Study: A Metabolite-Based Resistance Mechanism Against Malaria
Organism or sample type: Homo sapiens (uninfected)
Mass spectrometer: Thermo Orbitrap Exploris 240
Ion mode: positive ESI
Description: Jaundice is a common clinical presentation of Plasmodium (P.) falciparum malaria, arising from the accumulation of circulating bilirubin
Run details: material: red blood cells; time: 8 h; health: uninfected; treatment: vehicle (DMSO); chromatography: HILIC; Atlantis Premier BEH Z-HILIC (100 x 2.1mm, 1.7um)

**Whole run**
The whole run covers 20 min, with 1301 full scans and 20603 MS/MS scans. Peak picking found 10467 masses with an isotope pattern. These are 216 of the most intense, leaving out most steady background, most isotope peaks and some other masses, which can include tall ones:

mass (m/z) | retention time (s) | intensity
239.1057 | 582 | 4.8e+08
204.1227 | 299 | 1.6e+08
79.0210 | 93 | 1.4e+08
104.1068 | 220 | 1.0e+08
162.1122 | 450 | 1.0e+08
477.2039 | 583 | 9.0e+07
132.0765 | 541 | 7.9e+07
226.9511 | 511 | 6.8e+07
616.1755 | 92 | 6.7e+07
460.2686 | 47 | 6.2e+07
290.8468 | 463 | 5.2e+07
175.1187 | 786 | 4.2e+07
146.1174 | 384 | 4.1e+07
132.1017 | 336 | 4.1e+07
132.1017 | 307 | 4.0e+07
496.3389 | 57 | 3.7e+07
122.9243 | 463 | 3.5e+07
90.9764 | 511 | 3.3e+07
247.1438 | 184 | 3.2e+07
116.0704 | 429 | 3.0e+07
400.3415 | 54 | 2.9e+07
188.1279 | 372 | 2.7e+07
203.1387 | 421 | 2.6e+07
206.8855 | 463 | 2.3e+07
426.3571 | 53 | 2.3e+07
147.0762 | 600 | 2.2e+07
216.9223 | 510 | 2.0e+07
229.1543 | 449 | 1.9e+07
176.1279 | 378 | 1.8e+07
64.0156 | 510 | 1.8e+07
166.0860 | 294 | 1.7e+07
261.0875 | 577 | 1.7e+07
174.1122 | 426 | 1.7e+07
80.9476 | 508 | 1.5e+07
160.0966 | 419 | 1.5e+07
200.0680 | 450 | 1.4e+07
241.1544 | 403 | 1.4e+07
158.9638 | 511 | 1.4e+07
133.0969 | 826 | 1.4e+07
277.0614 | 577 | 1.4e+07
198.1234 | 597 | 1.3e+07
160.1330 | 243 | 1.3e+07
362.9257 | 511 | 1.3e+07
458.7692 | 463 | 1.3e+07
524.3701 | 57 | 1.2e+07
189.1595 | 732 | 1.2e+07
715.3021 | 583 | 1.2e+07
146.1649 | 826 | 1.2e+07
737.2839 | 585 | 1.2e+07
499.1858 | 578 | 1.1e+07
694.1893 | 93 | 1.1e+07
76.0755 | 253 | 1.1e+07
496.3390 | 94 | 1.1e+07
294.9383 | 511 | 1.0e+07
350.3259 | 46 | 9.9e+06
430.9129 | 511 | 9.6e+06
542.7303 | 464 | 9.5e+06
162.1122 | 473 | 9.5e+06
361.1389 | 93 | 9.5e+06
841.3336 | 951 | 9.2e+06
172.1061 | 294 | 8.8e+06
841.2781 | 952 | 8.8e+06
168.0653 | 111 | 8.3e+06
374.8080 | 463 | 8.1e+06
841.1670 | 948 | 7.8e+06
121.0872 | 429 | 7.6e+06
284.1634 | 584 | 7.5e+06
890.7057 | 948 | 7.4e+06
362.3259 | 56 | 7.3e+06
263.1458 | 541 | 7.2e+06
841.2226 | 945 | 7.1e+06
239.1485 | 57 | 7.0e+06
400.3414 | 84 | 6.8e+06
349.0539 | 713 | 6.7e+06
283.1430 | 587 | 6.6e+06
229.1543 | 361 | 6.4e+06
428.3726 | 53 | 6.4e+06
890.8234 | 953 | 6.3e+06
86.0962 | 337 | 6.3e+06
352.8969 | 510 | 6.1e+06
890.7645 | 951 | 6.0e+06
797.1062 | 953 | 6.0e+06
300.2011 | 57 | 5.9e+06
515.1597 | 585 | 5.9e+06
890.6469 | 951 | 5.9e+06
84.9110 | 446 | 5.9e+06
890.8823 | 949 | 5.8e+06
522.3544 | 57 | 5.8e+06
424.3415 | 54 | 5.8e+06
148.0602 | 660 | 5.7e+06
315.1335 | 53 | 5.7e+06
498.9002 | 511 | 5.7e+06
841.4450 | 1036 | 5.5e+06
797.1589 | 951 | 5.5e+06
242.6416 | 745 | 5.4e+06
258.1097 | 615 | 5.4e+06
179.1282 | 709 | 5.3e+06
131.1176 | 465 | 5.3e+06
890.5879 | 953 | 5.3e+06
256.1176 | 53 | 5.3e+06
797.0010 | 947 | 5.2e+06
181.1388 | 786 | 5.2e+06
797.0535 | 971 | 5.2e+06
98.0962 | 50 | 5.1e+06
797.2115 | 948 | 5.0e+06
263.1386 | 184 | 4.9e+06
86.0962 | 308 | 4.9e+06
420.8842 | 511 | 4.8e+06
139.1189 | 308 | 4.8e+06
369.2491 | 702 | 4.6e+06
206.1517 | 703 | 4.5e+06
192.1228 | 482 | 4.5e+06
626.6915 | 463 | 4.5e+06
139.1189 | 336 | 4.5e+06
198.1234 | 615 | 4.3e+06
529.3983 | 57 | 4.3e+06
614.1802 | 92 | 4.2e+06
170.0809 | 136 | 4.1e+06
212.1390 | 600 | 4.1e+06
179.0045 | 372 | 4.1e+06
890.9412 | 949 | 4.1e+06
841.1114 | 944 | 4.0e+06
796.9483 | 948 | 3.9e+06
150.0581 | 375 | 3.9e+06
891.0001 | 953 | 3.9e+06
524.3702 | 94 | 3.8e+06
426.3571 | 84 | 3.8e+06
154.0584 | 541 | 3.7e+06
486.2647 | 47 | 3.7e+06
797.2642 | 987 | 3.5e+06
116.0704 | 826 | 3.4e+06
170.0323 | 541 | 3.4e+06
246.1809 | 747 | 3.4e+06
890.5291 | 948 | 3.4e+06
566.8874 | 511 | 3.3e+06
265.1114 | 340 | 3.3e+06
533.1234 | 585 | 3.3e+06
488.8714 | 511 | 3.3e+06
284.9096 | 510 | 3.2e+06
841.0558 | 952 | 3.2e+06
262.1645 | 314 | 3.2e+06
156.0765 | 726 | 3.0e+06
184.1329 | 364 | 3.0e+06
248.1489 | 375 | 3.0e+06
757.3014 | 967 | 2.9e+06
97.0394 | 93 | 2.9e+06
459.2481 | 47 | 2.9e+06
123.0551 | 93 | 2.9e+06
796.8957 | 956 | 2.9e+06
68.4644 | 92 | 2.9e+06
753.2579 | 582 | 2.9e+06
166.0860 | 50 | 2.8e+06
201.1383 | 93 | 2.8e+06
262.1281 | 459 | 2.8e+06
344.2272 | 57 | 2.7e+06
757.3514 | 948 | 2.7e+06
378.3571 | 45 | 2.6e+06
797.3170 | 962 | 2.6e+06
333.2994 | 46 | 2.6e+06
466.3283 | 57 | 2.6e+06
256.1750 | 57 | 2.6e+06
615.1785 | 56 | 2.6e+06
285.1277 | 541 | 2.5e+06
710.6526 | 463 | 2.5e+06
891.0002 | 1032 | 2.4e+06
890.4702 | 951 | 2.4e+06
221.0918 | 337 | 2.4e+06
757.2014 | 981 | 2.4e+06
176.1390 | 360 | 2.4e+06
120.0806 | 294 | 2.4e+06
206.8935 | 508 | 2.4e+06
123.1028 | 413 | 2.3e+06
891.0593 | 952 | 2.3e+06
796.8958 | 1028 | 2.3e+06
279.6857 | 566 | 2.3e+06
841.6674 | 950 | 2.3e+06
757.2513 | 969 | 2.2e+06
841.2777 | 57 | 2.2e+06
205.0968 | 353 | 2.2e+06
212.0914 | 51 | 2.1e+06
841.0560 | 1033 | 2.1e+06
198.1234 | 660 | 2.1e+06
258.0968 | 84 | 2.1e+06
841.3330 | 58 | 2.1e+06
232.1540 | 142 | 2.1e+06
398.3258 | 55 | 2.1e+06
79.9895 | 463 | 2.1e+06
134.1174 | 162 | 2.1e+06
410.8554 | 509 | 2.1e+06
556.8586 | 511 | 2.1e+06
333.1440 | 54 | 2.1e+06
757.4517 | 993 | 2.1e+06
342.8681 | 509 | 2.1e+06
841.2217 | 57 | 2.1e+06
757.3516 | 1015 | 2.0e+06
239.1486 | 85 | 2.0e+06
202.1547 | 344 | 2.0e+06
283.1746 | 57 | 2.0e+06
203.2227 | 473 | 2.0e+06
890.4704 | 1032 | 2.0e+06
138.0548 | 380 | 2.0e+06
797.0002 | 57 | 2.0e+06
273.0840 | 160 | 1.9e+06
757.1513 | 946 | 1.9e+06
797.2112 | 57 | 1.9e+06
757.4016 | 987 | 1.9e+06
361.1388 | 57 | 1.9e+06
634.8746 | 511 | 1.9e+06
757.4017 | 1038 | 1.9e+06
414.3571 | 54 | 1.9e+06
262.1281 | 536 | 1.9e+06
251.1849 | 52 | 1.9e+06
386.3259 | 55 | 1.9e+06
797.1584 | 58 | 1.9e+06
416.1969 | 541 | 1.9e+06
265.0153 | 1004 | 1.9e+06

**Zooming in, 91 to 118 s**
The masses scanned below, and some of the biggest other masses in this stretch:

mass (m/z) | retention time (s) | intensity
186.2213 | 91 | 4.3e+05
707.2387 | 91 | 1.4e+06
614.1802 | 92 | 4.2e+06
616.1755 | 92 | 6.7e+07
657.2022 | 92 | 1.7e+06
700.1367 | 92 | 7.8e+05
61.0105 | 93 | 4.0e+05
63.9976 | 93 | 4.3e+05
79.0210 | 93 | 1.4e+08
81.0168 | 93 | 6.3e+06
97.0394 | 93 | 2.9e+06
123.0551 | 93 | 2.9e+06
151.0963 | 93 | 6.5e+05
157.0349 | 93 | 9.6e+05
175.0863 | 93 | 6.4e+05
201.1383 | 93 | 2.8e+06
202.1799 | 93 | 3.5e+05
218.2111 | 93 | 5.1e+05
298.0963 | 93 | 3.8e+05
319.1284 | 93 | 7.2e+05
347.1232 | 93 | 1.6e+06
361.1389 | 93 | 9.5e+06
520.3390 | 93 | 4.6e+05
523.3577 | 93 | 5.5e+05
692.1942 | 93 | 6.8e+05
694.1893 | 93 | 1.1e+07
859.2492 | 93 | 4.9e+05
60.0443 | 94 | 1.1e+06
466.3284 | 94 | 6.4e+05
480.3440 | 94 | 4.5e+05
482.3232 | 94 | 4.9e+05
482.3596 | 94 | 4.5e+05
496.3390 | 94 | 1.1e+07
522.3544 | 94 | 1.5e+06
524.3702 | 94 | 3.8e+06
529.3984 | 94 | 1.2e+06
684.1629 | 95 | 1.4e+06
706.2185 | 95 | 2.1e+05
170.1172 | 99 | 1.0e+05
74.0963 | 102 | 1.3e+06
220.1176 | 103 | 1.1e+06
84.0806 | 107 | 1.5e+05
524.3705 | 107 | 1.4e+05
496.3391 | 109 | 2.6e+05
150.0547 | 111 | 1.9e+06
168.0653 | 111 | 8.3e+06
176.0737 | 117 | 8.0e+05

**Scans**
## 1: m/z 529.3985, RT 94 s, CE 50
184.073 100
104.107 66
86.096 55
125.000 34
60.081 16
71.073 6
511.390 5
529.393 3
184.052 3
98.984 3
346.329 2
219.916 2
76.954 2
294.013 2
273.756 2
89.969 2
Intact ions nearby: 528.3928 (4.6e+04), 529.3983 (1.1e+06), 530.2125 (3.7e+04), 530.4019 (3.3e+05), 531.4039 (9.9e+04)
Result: By mass alone: 104.107 C5H14NO+, 86.096 C5H12N+, 60.081 C3H10N+. Commonly read as 104.107 (choline), though other structures fit.

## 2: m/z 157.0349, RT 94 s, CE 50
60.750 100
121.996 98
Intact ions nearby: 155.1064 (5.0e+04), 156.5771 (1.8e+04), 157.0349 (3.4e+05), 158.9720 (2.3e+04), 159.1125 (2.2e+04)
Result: Tentative composition C4H13O2S2+. A better scan would help confirm this. Much of the strong signal is not assigned to this ion.

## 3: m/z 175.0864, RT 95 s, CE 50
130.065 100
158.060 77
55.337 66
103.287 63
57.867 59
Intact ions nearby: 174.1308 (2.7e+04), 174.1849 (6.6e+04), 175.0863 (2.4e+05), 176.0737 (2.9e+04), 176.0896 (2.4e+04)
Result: C10H11N2O+; most likely C10H10N2O as [M+H]+. No structure assigned. Much of the strong signal is not assigned to this ion.

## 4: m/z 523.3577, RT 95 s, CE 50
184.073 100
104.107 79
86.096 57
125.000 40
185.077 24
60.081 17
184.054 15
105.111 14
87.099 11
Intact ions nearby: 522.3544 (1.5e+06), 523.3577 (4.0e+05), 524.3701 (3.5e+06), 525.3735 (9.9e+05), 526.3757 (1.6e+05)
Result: Composition C26H53NO7P+; not identified further. Likely class: Glycerophospholipids. What was isolated is the M+1 isotope of that ion.

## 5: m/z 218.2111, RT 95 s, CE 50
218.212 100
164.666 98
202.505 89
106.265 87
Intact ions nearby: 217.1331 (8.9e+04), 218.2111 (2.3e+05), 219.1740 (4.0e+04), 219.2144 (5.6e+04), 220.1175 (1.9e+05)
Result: Composition C12H28NO2+; not identified further. A better scan would help confirm this. Much of the strong signal is not assigned to this ion.

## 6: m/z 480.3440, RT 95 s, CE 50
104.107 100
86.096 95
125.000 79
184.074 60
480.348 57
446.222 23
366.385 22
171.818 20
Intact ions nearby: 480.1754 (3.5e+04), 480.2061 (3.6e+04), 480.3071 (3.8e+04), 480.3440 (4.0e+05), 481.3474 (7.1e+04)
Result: Ranked ion formulas (unconfirmed): C24H51NO6P+ 0.78. Top candidate: [M+H]+ of C24H50NO6P. Under C24H51NO6P+: fragments: 184.074 C5H15NO4P+, 125.000 C2H6O4P+, 104.107 C5H14NO+, 86.096 C5H12N+. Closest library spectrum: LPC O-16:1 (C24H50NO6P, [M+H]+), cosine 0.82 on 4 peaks; too weak to name it.

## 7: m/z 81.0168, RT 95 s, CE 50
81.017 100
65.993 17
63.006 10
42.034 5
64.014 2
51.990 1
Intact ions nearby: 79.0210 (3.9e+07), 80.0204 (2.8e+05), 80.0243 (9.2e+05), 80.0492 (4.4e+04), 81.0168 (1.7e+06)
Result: Mass differences fit H2O to 63.006. By mass alone: 42.034 C2H4N+.

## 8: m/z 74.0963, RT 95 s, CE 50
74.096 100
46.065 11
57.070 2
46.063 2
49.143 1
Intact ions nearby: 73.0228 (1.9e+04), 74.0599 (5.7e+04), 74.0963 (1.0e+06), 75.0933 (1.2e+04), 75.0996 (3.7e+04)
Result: Composition C4H12N+; not identified further. Likely class: Organonitrogen compounds. Possibly formed in the source.
Fragment ions: m/z 46.065 C2H8N+ loss of C2H4 | m/z 57.070 C4H9+ loss of NH3 | m/z 74.096 C4H12N+ (precursor)

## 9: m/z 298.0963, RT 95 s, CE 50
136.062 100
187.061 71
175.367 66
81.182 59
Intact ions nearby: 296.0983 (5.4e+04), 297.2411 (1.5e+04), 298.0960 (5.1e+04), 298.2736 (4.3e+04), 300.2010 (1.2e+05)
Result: Composition C11H16N5O3S+; not identified further. A better scan would help confirm this.
Fragment ions: m/z 136.062 C5H6N5+ | m/z 187.061 C9H7N4O+

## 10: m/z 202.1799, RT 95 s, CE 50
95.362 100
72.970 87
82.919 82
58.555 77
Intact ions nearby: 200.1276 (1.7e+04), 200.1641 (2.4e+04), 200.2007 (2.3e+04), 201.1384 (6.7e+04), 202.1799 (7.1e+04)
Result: Composition C11H24NO2+; not identified further. A better scan would help confirm this. Much of the strong signal is not assigned to this ion.

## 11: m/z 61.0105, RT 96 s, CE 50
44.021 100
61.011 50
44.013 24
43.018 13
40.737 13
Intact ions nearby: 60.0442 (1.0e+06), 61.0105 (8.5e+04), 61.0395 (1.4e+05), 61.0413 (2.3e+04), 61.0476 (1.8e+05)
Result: Tentative composition C2H5S+. This ion alone may not settle the call. The spectrum may be mixed.

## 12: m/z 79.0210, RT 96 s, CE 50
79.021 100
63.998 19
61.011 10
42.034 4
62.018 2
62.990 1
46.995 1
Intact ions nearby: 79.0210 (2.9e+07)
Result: Likely Dimethyl sulfoxide, C[S+](C)[O-] (C2H6OS, [M+H]+).
Possible structures for C2H6OS [M+H]+ (probability): 0.77 Dimethyl sulfoxide, C[S+](C)[O-] | 0.23 something else
Fragment ions: m/z 61.011 C2H5S+ loss of H2O | m/z 62.990 CH3OS+ loss of CH4 | m/z 79.021 C2H7OS+ (precursor)

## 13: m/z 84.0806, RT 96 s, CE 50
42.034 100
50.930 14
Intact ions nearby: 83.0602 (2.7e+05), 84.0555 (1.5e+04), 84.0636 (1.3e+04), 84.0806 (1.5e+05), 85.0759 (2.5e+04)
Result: Composition C5H10N+; not identified further. A better scan would help confirm this.
Possible structures for C5H9N [M+H]+ (probability): 0.08 Pentanenitrile, CCCCC#N | 0.03 Isovaleronitrile, CC(C)CC#N | 0.89 something else
Fragment ions: m/z 42.034 C2H4N+ loss of C3H6

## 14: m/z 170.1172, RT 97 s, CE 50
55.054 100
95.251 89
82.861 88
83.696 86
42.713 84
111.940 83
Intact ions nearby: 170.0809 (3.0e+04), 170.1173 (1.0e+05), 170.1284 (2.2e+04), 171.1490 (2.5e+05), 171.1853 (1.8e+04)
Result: Composition C9H16NO2+; not identified further. A better scan would help confirm this. Much of the strong signal is not assigned to this ion.

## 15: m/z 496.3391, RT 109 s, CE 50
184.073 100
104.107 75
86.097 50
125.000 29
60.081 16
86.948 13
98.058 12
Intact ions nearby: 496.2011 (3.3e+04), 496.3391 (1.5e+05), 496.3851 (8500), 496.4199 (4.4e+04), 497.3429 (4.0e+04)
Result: lysophosphatidylcholine; LPC 16:0; C24H50NO7P; [M+H]+.
Fragment ions: m/z 60.081 C3H10N+ | m/z 86.097 C5H12N+ | m/z 104.107 C5H14NO+ | m/z 125.000 C2H6O4P+ | m/z 184.073 C5H15NO4P+

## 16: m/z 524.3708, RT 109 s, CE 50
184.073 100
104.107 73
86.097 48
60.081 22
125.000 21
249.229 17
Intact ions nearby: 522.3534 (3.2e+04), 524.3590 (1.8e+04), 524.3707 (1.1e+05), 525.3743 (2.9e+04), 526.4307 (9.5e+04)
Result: [M+H]+ of LPC 18:0, C26H54NO7P (rule-based lipid annotation). Branching and the place of the chain on the backbone are not determined.
Fragment ions: m/z 60.081 C3H10N+ | m/z 86.097 C5H12N+ | m/z 104.107 C5H14NO+ | m/z 125.000 C2H6O4P+ | m/z 184.073 C5H15NO4P+

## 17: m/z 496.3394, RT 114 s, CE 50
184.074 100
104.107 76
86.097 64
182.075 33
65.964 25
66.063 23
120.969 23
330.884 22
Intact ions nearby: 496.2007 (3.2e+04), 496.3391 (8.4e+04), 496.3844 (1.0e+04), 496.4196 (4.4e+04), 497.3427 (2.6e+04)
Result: Composition C24H51NO7P+; not identified further. Likely class: Glycerophospholipids.
Fragment ions: m/z 86.097 C5H12N+ | m/z 104.107 C5H14NO+ | m/z 120.969 C2H2O4P+ | m/z 184.074 C5H15NO4P+

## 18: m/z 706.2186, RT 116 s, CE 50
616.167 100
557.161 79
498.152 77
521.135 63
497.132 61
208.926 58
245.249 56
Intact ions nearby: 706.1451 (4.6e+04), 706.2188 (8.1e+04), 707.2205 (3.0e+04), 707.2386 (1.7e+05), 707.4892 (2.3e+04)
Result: C33H40BrF3N5O4+ fits the precursor's mass; [M+H]+ of C33H39BrF3N5O4. Structure not assigned.
Fragment ions: m/z 497.132 C27H30BrO4+

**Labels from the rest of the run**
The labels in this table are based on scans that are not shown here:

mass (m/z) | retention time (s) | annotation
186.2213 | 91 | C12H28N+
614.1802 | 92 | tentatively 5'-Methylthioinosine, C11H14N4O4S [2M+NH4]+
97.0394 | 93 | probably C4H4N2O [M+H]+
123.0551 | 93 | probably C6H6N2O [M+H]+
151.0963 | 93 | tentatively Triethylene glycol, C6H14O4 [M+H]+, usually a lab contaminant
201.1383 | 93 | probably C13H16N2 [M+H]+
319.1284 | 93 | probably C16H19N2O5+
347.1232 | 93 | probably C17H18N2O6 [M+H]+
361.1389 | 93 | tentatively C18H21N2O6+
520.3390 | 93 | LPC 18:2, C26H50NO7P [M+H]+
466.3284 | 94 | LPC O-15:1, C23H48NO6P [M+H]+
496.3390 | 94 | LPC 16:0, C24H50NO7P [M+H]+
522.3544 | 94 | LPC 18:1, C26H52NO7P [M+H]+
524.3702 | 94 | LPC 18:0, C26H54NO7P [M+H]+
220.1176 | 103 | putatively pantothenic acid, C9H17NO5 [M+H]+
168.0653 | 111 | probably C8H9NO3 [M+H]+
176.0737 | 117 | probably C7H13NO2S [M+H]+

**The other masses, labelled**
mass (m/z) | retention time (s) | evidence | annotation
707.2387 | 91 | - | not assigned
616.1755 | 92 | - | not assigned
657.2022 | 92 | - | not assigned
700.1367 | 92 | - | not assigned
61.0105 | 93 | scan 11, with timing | C2H5S+, probably an in-source fragment of the molecule that gives 79.0210 (likely Dimethyl sulfoxide), usually a lab contaminant
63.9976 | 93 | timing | probably an in-source fragment of the molecule that gives 79.0210 (likely Dimethyl sulfoxide), usually a lab contaminant
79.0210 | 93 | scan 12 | likely Dimethyl sulfoxide, C2H6OS [M+H]+, usually a lab contaminant
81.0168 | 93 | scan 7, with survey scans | probably an isotope peak of 79.0210
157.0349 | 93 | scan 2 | tentatively C4H13O2S2+ (the spectrum may be mixed)
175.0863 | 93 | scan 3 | probably C10H10N2O [M+H]+ (the spectrum may be mixed)
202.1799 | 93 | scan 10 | probably C11H24NO2+ (the spectrum may be mixed)
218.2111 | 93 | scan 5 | probably C12H28NO2+ (the spectrum may be mixed)
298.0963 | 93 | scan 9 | probably C11H16N5O3S+
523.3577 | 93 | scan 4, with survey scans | probably an isotope peak of 522.3544
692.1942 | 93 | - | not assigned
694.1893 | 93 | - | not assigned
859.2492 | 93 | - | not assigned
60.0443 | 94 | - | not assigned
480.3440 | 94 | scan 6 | not assigned
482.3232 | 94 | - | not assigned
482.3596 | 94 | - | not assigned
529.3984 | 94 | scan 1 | not assigned
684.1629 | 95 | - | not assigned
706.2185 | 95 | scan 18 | probably C33H39BrF3N5O4 [M+H]+
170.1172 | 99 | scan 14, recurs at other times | probably C9H16NO2+ (the spectrum may be mixed) (perhaps background, or a peak's tail)
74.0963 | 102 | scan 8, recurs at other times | C4H12N+ (perhaps background, or a peak's tail)
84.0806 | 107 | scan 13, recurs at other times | probably C5H10N+ (perhaps background, or a peak's tail)
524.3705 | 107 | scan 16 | LPC 18:0, C26H54NO7P [M+H]+
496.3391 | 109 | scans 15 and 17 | LPC 16:0, C24H50NO7P [M+H]+
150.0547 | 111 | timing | probably [M+H-H2O]+ of the molecule that gives 168.0653 (C8H9NO3)

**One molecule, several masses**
- At 93 s, 3 masses probably come from one molecule, likely Dimethyl sulfoxide (C2H6OS), usually a lab contaminant: 79.0210 [M+H]+, 61.0105 fragment and 63.9976 fragment.
- At 111 s, 2 masses probably come from one molecule, C8H9NO3: 168.0653 [M+H]+ and 150.0547 [M+H-H2O]+.